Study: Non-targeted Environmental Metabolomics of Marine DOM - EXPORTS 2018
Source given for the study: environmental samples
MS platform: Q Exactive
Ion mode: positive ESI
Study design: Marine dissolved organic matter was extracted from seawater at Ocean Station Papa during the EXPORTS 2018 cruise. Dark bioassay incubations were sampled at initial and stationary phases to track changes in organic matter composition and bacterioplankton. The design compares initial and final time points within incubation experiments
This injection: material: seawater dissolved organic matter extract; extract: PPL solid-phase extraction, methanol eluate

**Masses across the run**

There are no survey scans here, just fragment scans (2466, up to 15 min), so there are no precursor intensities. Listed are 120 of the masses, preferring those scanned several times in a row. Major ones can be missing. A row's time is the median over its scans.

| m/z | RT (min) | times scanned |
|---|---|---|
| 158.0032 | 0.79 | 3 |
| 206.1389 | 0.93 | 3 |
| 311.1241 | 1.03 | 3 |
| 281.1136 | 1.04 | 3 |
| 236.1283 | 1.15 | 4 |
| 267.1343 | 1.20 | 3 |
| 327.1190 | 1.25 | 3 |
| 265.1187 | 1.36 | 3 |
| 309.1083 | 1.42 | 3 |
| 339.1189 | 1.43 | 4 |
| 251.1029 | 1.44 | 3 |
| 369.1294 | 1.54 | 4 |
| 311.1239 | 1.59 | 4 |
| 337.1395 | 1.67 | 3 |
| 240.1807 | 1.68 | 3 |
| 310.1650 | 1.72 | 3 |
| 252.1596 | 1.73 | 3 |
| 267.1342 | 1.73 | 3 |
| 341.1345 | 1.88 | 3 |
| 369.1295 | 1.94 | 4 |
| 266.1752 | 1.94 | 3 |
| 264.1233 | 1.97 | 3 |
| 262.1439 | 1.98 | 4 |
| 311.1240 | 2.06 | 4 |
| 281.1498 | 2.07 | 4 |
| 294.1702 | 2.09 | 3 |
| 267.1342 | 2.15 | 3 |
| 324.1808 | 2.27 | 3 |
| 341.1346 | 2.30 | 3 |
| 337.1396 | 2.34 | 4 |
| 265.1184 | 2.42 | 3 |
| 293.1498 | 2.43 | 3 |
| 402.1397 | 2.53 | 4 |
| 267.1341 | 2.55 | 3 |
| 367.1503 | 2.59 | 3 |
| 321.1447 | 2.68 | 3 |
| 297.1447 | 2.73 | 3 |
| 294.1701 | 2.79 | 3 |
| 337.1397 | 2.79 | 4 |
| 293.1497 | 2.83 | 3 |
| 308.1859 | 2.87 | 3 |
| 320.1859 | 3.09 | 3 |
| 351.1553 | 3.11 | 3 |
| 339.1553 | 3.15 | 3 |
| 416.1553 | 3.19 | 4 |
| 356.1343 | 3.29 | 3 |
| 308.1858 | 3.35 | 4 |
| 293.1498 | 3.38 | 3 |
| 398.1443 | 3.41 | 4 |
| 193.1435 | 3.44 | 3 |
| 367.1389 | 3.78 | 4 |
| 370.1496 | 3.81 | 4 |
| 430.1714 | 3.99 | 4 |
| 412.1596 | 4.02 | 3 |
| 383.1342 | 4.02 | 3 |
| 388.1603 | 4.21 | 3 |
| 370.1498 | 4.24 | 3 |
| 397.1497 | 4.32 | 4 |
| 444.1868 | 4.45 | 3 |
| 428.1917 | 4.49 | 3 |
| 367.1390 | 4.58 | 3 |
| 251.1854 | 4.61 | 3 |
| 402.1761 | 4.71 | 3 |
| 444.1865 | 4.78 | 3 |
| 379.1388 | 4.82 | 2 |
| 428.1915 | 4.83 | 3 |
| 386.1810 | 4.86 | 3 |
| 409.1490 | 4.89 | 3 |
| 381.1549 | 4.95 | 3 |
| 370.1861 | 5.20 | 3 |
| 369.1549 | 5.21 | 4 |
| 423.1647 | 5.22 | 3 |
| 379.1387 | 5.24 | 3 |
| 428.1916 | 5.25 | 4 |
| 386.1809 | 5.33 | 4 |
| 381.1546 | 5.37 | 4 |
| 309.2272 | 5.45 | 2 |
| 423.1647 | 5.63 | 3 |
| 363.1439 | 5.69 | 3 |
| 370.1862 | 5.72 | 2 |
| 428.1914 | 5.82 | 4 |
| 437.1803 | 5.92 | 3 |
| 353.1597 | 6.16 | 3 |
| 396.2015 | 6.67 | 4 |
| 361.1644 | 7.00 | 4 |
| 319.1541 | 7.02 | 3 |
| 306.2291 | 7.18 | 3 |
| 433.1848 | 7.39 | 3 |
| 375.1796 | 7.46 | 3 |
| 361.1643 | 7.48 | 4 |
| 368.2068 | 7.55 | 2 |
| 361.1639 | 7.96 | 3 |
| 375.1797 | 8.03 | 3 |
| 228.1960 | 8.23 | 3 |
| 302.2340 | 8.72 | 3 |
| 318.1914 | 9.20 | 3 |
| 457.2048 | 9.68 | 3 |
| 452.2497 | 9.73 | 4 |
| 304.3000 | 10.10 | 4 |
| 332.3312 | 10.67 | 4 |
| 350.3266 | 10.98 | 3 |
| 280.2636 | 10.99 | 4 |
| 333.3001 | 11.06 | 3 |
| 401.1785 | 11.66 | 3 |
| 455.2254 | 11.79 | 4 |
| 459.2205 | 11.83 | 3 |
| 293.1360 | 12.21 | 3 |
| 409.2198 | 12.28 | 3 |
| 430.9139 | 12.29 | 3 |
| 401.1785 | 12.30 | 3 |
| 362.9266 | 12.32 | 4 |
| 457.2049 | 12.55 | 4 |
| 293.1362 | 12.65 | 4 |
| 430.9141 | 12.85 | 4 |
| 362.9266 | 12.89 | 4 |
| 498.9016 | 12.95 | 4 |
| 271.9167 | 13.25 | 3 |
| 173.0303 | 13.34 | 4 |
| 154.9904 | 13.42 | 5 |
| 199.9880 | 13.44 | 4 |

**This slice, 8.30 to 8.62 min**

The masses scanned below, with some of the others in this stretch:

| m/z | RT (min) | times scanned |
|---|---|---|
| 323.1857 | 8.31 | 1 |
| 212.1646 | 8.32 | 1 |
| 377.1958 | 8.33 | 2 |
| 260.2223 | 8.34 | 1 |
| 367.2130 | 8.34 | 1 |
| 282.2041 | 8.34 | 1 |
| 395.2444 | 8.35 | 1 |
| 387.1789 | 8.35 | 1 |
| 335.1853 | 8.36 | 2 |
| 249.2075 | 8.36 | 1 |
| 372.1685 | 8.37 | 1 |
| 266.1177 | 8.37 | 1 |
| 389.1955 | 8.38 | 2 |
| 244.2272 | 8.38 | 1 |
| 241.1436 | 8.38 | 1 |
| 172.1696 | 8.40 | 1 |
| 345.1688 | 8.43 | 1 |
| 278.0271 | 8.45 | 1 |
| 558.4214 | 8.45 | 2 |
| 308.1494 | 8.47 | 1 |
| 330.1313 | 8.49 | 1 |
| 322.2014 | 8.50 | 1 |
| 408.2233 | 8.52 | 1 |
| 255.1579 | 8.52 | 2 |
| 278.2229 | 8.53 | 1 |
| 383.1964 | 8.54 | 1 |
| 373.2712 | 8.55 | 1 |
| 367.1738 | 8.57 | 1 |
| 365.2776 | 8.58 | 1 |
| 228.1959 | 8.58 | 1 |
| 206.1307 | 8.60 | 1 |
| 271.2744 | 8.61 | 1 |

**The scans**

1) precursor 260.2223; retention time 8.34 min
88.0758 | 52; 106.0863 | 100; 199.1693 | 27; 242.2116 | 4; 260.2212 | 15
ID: Likely N,N-bis(2-hydroxyethyl)decanamide, CCCCCCCCCC(=O)N(CCO)CCO (C14H29NO3, [M+H]+).
Peaks:
- 88.0758 = C4H10NO+ (loss of C10H20O2)
- 106.0863 = C4H12NO2+ (loss of C10H18O)
- 199.1693 = C12H23O2+ (loss of C2H7NO)
- 242.2116 = C14H28NO2+ (loss of H2O)
- 260.2212 = C14H30NO3+ precursor
Possible structures for C14H29NO3 [M+H]+ (probability):
- N,N-bis(2-hydroxyethyl)decanamide, CCCCCCCCCC(=O)N(CCO)CCO (77%)
- something else (23%)

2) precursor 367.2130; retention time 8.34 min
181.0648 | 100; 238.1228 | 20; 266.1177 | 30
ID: Best formula C21H26N4O2 as [M+H]+; not identified further.
Peaks:
- 181.0648 = C13H9O+ (loss of C8H18N4O)
- 238.1228 = C16H16NO+ (loss of C5H11N3O)
- 266.1177 = C17H16NO2+ (loss of C4H11N3)

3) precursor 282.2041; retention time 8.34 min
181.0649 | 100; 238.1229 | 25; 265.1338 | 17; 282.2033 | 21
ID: Elutes with scan 1, and together they fit one molecule, C14H29NO3, as [M+H]+ there and [M+Na]+ here. That would make the ion C14H29NNaO3+.

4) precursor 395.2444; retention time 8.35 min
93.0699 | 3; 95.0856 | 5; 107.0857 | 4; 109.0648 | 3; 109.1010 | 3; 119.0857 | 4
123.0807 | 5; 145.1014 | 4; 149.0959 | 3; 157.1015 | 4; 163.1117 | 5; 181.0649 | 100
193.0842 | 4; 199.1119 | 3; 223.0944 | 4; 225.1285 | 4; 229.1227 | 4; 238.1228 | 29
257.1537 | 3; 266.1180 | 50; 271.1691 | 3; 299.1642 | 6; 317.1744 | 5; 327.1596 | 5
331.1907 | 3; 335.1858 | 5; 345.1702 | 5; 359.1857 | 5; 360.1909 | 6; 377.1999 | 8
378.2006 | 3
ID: Best ion formula, uncertain: C23H31N4O2+.
Peaks:
- 95.0856 = C7H11+
- 123.0807 = C8H11O+
- 163.1117 = C11H15O+
- 181.0649 = C13H9O+
- 238.1228 = C16H16NO+ (loss of C7H15N3O)
- 266.1180 = C17H16NO2+ (loss of C6H15N3)

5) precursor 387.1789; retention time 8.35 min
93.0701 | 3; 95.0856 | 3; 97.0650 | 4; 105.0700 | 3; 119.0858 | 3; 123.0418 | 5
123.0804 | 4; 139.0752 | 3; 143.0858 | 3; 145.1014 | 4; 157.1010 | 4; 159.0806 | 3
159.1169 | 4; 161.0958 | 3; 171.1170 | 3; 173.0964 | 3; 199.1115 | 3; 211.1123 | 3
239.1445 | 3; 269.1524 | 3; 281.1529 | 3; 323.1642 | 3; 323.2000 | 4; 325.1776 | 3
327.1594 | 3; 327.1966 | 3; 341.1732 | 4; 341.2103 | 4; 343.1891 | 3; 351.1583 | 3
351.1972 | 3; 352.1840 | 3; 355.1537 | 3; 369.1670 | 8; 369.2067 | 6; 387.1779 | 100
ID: Best ion formula, uncertain: C20H28NaO6+. This scan alone may not settle the call.
Peaks:
- 93.0701 = C7H9+
- 95.0856 = C7H11+
- 97.0650 = C6H9O+
- 105.0700 = C8H9+
- 119.0858 = C9H11+
- 123.0418 = C5H8NaO2+
- 123.0804 = C8H11O+
- 139.0752 = C8H11O2+
- 143.0858 = C11H11+
- 145.1014 = C11H13+
- 157.1010 = C12H13+
- 159.0806 = C11H11O+
- 159.1169 = C12H15+
- 161.0958 = C11H13O+
- 171.1170 = C13H15+
- 173.0964 = C12H13O+
- 199.1115 = C14H15O+ (loss of C6H13NaO5)
- 211.1123 = C15H15O+
- 269.1524 = C16H22NaO2+ (loss of C4H6O4)
- 281.1529 = C19H21O2+
- 325.1776 = C19H26NaO3+ (loss of CH2O3)
- 327.1594 = C20H23O4+
- 341.1732 = C19H26NaO4+ (loss of CH2O2)
- 343.1891 = C19H28NaO4+ (loss of CO2)
- 369.1670 = C20H26NaO5+ (loss of H2O)
- 387.1779 = C20H28NaO6+ precursor

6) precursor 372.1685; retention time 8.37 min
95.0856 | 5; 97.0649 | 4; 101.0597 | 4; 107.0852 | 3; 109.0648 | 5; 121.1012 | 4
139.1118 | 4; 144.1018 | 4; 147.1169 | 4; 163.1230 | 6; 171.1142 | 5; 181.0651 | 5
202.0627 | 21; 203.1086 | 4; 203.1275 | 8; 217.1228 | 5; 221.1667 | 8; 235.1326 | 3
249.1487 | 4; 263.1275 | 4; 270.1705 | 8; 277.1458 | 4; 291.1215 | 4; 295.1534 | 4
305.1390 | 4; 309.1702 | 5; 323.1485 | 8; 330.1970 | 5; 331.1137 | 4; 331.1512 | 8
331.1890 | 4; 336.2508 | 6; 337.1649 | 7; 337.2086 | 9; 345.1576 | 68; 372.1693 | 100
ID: Ion C21H23N3NaO2+, likely [M+Na]+ of C21H23N3O2; structure open. Another ion of the same compound would help confirm this.
Peaks:
- 95.0856 = C7H11+
- 97.0649 = C6H9O+
- 101.0597 = C5H9O2+
- 107.0852 = C8H11+
- 109.0648 = C7H9O+
- 121.1012 = C9H13+
- 139.1118 = C9H15O+
- 144.1018 = C7H14NO2+
- 147.1169 = C11H15+
- 163.1230 = C10H15N2+
- 181.0651 = C13H9O+ (loss of C8H14N3NaO)
- 202.0627 = C13H9NNa+ (loss of C8H14N2O2)
- 217.1228 = C14H17O2+ (loss of C7H6N3Na)
- 345.1576 = C20H22N2NaO2+ (loss of HCN)
- 372.1693 = C21H23N3NaO2+ precursor

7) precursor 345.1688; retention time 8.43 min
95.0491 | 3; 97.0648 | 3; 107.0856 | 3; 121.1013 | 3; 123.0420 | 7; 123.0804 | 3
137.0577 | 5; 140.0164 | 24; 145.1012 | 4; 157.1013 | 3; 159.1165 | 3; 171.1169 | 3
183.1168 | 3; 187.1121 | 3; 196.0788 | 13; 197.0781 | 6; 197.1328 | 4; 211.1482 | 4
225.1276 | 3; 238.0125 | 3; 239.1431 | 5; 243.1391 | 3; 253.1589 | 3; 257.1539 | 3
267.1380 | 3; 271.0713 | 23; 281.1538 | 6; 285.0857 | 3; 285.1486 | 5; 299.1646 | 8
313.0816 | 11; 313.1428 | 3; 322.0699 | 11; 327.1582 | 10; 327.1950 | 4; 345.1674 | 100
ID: Neutral losses: H2O to 327.1582, CH2O2 to 299.1646, C2H4O2 to 285.1486, CH2O2 + H2O to 281.1538. By mass alone: 171.1169 C13H15+, 159.1165 C12H15+, 157.1013 C12H13+, 145.1012 C11H13+, 123.0804 C8H11O+, 121.1013 C9H13+, 107.0856 C8H11+, 97.0648 C6H9O+, 95.0491 C6H7O+.

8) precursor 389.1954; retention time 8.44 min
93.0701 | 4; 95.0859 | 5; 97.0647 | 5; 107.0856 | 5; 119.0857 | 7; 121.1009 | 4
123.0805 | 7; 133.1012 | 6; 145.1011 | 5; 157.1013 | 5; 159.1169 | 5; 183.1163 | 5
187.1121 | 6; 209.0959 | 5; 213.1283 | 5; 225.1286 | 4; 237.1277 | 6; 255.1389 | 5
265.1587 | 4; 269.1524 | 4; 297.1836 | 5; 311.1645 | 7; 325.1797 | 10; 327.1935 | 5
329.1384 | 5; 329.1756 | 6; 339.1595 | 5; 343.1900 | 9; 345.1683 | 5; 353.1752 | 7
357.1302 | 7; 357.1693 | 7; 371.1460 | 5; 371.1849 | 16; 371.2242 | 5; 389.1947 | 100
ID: Elutes with scan 2, and together they fit one molecule, C21H26N4O2, as [M+H]+ there and [M+Na]+ here. Going by this scan only: Best ion formula, uncertain: C22H29O6+.
Peaks:
- 93.0701 = C7H9+
- 95.0859 = C7H11+
- 97.0647 = C6H9O+
- 107.0856 = C8H11+
- 119.0857 = C9H11+
- 121.1009 = C9H13+
- 123.0805 = C8H11O+
- 133.1012 = C10H13+
- 145.1011 = C11H13+
- 157.1013 = C12H13+
- 159.1169 = C12H15+
- 183.1163 = C14H15+
- 187.1121 = C13H15O+
- 209.0959 = C15H13O+ (loss of C7H16O5)
- 213.1283 = C15H17O+ (loss of C7H12O5)
- 237.1277 = C17H17O+ (loss of C5H12O5)
- 255.1389 = C17H19O2+ (loss of C5H10O4)
- 265.1587 = C19H21O+ (loss of C3H8O5)
- 311.1645 = C20H23O3+ (loss of C2H6O3)
- 325.1797 = C21H25O3+ (loss of CH2O2 + H2O)
- 329.1384 = C19H21O5+ (loss of C3H8O)
- 329.1756 = C20H25O4+ (loss of C2H4O2)
- 339.1595 = C21H23O4+
- 343.1900 = C21H27O4+ (loss of CH2O2)
- 353.1752 = C22H25O4+ (loss of 2 H2O)
- 357.1693 = C21H25O5+ (loss of CH4O)
- 371.1849 = C22H27O5+ (loss of H2O)
- 389.1947 = C22H29O6+ precursor

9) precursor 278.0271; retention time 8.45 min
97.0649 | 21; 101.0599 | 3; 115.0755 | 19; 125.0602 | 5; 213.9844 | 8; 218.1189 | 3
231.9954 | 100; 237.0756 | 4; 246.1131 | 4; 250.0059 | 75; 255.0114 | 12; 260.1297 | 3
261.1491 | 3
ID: Unassigned.

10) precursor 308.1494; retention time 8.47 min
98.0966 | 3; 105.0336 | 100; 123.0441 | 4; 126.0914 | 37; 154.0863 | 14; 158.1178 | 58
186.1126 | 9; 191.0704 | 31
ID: Ion formula C16H22NO5+; adduct and structure open.
Peaks:
- 105.0336 = C7H5O+
- 126.0914 = C7H12NO+ (loss of C9H10O4)
- 154.0863 = C8H12NO2+ (loss of C8H10O3)
- 158.1178 = C8H16NO2+ (loss of C8H6O3)
- 186.1126 = C9H16NO3+ (loss of C7H6O2)
- 191.0704 = C11H11O3+ (loss of C5H11NO2)

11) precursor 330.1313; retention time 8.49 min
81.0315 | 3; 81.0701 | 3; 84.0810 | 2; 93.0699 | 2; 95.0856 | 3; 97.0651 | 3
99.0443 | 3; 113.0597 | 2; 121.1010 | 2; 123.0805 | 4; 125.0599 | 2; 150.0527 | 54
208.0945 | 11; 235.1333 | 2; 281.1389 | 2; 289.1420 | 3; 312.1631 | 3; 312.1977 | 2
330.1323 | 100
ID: Ion C16H21NNaO5+, likely [M+Na]+ of C16H21NO5; structure open. Another ion of the same compound would help confirm this.
Peaks:
- 81.0315 = C3H6NaO+
- 81.0701 = C6H9+
- 84.0810 = C5H10N+
- 93.0699 = C7H9+
- 95.0856 = C7H11+
- 97.0651 = C6H9O+
- 99.0443 = C5H7O2+
- 113.0597 = C6H9O2+
- 123.0805 = C8H11O+
- 150.0527 = C6H9NNaO2+ (loss of C10H12O3)
- 208.0945 = C9H15NNaO3+ (loss of C7H6O2)
- 330.1323 = C16H21NNaO5+ precursor

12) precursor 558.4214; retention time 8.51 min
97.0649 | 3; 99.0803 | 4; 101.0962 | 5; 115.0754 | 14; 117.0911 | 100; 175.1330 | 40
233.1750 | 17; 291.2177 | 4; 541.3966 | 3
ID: [M+NH4]+ of C27H56O10; best candidate, uncertain: PPG (9), CC(O)COC(C)COC(C)COC(C)COC(C)COC(C)COC(C)COC(C)COC(C)CO.
Peaks:
- 99.0803 = C6H11O+
- 101.0962 = C6H13O+
- 115.0754 = C6H11O2+
- 117.0911 = C6H13O2+
- 175.1330 = C9H19O3+
- 233.1750 = C12H25O4+
Possible structures for C27H56O10 [M+NH4]+ (probability):
- PPG (9), CC(O)COC(C)COC(C)COC(C)COC(C)COC(C)COC(C)COC(C)COC(C)CO (67%)
- something else (33%)

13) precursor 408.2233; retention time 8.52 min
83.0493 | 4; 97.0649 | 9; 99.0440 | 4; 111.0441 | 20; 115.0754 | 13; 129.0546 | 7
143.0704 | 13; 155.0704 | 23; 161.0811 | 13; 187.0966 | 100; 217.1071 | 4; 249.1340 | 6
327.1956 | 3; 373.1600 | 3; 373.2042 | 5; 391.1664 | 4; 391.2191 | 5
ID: Ion C18H34NO9+, likely [M+NH4]+ of C18H30O9; structure open. Class: Carboxylic acids and derivatives.
Peaks:
- 97.0649 = C6H9O+
- 99.0440 = C5H7O2+
- 111.0441 = C6H7O2+
- 115.0754 = C6H11O2+
- 129.0546 = C6H9O3+
- 143.0704 = C7H11O3+
- 155.0704 = C8H11O3+
- 161.0811 = C7H13O4+
- 187.0966 = C9H15O4+
- 249.1340 = C11H21O6+ (loss of C7H13NO3)
Possible structures for C18H30O9 [M+NH4]+ (probability):
- COC(=O)CCCCC(=O)OCCOCCOC(=O)CCCCC(=O)OC (in silico) (16%)
- CCCC(C(=O)OC)C(=O)OCCOCCOC(=O)C(CCC)C(=O)OC (5%)
- COC(=O)C(C(=O)OCCOCCOC(=O)C(C(=O)OC)C(C)C)C(C)C (5%)
- something else (74%)

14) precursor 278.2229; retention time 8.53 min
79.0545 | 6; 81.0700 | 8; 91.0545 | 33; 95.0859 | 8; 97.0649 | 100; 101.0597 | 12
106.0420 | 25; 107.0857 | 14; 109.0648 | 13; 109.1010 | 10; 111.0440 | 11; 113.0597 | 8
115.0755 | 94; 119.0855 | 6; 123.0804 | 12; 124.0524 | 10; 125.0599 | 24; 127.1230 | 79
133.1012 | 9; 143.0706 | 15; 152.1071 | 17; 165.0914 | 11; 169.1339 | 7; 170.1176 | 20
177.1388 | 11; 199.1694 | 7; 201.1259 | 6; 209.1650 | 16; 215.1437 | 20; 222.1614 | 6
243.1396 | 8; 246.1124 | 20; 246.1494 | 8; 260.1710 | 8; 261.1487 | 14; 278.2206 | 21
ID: By mass alone: 169.1339 C9H17N2O+, 152.1071 C9H14NO+, 133.1012 C10H13+, 127.1230 C7H15N2+, 123.0804 C8H11O+, 119.0855 C9H11+, 109.1010 C8H13+, 109.0648 C7H9O+, 107.0857 C8H11+, 97.0649 C6H9O+, 95.0859 C7H11+, 91.0545 C7H7+, 81.0700 C6H9+, 79.0545 C6H7+. Possible markers: 91.0545 (benzyl or tropylium).

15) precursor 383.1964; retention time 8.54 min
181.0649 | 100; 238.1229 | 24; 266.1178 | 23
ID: Ion C22H27N2O4+, likely [M+H]+ of C22H26N2O4; structure open.
Peaks:
- 181.0649 = C13H9O+
- 238.1229 = C16H16NO+ (loss of C6H11NO3)
- 266.1178 = C17H16NO2+ (loss of C5H11NO2)

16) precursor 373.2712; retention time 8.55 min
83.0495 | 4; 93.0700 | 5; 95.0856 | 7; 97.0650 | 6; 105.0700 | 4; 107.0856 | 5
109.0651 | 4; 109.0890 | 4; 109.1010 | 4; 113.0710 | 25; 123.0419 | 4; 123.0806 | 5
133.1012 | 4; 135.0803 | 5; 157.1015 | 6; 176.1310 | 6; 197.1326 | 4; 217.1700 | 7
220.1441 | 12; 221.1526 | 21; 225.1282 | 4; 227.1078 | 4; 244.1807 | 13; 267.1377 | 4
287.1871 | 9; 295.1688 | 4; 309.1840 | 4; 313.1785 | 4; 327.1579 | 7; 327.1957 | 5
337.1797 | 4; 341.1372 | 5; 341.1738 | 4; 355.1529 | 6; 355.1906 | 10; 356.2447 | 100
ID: Neutral losses: NH3 to 356.2447. Tentative formulas, best first: C20H33N6O+, score 0.72. If right, neutral C20H32N6O, [M+H]+. Assuming C20H33N6O+: fragment formulas: 356.2447 C20H30N5O+, 287.1871 C16H23N4O+, 244.1807 C15H22N3+, 225.1282 C16H17O+, 220.1441 C12H18N3O+, 217.1700 C14H21N2+, 197.1326 C15H17+, 157.1015 C12H13+, 135.0803 C9H11O+, 123.0806 C8H11O+, 113.0710 C5H9N2O+, 109.1010 C8H13+, 107.0856 C8H11+, 105.0700 C8H9+, 97.0650 C6H9O+, 95.0856 C7H11+, 93.0700 C7H9+, 83.0495 C5H7O+.

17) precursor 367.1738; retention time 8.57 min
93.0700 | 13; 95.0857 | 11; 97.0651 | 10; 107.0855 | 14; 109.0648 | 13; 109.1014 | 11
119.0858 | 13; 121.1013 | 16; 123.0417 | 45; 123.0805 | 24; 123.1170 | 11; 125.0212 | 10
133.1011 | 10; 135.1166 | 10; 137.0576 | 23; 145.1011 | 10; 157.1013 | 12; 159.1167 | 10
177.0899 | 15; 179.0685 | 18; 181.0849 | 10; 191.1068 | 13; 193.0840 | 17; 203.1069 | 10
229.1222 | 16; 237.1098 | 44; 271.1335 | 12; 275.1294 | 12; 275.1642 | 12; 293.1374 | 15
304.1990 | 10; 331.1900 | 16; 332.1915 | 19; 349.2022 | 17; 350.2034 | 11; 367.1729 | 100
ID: Ion C17H28NaO7+, likely [M+Na]+ of C17H28O7; structure open. This scan alone may not settle the call.
Peaks:
- 93.0700 = C7H9+
- 95.0857 = C7H11+
- 97.0651 = C6H9O+
- 107.0855 = C8H11+
- 109.0648 = C7H9O+
- 109.1014 = C8H13+
- 119.0858 = C9H11+
- 121.1013 = C9H13+
- 123.0417 = C5H8NaO2+
- 123.0805 = C8H11O+
- 123.1170 = C9H15+
- 125.0212 = C4H6NaO3+
- 133.1011 = C10H13+
- 135.1166 = C10H15+
- 137.0576 = C6H10NaO2+
- 145.1011 = C11H13+
- 157.1013 = C12H13+
- 159.1167 = C12H15+
- 179.0685 = C8H12NaO3+ (loss of C9H16O4)
- 191.1068 = C12H15O2+
- 193.0840 = C9H14NaO3+ (loss of C8H14O4)
- 229.1222 = C15H17O2+
- 237.1098 = C11H18NaO4+ (loss of C6H10O3)
- 271.1335 = C17H19O3+
- 275.1642 = C17H23O3+
- 367.1729 = C17H28NaO7+ precursor

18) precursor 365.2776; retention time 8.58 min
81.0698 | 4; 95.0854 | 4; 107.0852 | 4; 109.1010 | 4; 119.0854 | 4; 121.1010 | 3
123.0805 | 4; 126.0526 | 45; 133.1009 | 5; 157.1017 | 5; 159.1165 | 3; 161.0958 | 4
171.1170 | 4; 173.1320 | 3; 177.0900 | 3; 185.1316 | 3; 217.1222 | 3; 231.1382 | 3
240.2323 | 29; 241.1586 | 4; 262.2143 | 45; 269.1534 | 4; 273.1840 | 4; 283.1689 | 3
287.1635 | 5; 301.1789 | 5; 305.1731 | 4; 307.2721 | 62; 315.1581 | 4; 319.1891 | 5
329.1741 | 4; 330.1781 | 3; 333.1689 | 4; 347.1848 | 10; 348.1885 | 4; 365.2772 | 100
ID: Likely Lauramidopropyl betaine, CCCCCCCCCCCC(=O)NCCC[N+](C)(C)CC(=O)[O-] or a close isomer (C19H38N2O3, [M+Na]+).
Peaks:
- 81.0698 = C6H9+
- 95.0854 = C7H11+
- 107.0852 = C8H11+
- 109.1010 = C8H13+
- 119.0854 = C9H11+
- 121.1010 = C9H13+
- 123.0805 = C8H11O+
- 126.0526 = C4H9NNaO2+
- 133.1009 = C10H13+
- 157.1017 = C12H13+
- 159.1165 = C12H15+
- 161.0958 = C11H13O+
- 171.1170 = C13H15+
- 173.1320 = C13H17+
- 240.2323 = C15H30NO+ (loss of C4H8NNaO2)
- 262.2143 = C15H29NNaO+ (loss of C4H9NO2)
- 307.2721 = C17H36N2NaO+ (loss of C2H2O2)
- 365.2772 = C19H38N2NaO3+ precursor

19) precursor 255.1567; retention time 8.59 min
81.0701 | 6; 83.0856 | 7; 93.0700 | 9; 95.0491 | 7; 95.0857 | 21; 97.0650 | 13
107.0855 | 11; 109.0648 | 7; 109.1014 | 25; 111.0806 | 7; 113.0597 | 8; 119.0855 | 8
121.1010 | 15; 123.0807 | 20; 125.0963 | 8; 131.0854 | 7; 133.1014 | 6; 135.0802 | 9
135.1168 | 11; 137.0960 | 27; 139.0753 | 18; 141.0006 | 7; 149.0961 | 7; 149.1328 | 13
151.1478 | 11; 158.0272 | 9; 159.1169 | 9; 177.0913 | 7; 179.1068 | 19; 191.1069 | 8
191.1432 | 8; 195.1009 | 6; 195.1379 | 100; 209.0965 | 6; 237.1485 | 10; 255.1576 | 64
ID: Ion C12H24NaO4+, likely [M+Na]+ of C12H24O4; structure open. This scan alone may not settle the call.
Peaks:
- 81.0701 = C6H9+
- 83.0856 = C6H11+ (loss of C6H13NaO4)
- 93.0700 = C7H9+
- 95.0491 = C6H7O+
- 95.0857 = C7H11+
- 97.0650 = C6H9O+
- 107.0855 = C8H11+
- 109.0648 = C7H9O+
- 109.1014 = C8H13+
- 111.0806 = C7H11O+
- 113.0597 = C6H9O2+
- 119.0855 = C9H11+
- 121.1010 = C9H13+
- 123.0807 = C8H11O+
- 125.0963 = C8H13O+
- 131.0854 = C10H11+
- 133.1014 = C10H13+
- 135.0802 = C9H11O+
- 135.1168 = C10H15+
- 137.0960 = C9H13O+
- 139.0753 = C8H11O2+
- 149.0961 = C10H13O+
- 149.1328 = C11H17+
- 151.1478 = C11H19+
- 159.1169 = C12H15+
- 195.1379 = C12H19O2+
- 255.1576 = C12H24NaO4+ precursor

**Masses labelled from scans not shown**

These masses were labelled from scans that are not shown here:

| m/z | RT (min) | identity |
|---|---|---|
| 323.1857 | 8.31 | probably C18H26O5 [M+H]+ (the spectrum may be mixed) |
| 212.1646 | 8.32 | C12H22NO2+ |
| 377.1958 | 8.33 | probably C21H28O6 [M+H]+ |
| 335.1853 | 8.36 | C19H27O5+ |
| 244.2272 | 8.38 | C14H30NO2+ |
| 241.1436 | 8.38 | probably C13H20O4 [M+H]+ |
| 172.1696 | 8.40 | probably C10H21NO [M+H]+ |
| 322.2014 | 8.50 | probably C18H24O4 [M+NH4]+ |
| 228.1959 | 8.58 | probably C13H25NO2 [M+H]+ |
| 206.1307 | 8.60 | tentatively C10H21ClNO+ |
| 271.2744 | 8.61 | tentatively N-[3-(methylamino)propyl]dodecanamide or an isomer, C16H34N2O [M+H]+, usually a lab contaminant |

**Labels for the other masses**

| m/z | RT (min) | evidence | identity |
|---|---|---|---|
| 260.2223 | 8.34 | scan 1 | likely N,N-bis(2-hydroxyethyl)decanamide, C14H29NO3 [M+H]+, usually a lab contaminant |
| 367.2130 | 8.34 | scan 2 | probably C21H26N4O2 [M+H]+ |
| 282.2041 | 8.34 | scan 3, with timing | probably [M+Na]+ of the molecule that gives 260.2223 (likely N,N-bis(2-hydroxyethyl)decanamide), usually a lab contaminant |
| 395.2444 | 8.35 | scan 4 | tentatively C23H31N4O2+ |
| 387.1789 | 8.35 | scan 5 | tentatively C20H28NaO6+ |
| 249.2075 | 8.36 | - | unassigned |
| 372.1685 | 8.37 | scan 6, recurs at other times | probably C21H23N3O2 [M+Na]+ (perhaps background, or a peak's tail) |
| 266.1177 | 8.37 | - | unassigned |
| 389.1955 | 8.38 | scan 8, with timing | tentatively C22H29O6+, though it may just be [M+Na]+ of the molecule that gives 367.2130 (C21H26N4O2) |
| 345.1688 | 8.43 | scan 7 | unassigned |
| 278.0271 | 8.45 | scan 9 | unassigned |
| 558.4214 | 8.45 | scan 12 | tentatively PPG (9), C27H56O10 [M+NH4]+, usually a lab contaminant |
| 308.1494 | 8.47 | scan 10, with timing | probably [M+H]+ of the molecule that gives 330.1313 (C16H21NO5) |
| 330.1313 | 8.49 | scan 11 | probably C16H21NO5 [M+Na]+ |
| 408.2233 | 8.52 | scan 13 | probably C18H30O9 [M+NH4]+ |
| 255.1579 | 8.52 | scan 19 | probably C12H24O4 [M+Na]+ |
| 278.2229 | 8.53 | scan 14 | unassigned |
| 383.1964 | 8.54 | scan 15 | probably C22H26N2O4 [M+H]+ |
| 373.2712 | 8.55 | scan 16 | unassigned |
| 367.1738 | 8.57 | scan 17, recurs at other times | probably C17H28O7 [M+Na]+ (perhaps background, or a peak's tail) |
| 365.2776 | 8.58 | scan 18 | likely Lauramidopropyl betaine or an isomer, C19H38N2O3 [M+Na]+, usually a lab contaminant |

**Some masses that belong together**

- At 8.34 min, 2 masses probably come from one molecule, likely N,N-bis(2-hydroxyethyl)decanamide (C14H29NO3), usually a lab contaminant: 260.2223 [M+H]+ and 282.2041 [M+Na]+.
- At 8.49 min, 2 masses probably come from one molecule, C16H21NO5: 330.1313 [M+Na]+ and 308.1494 [M+H]+.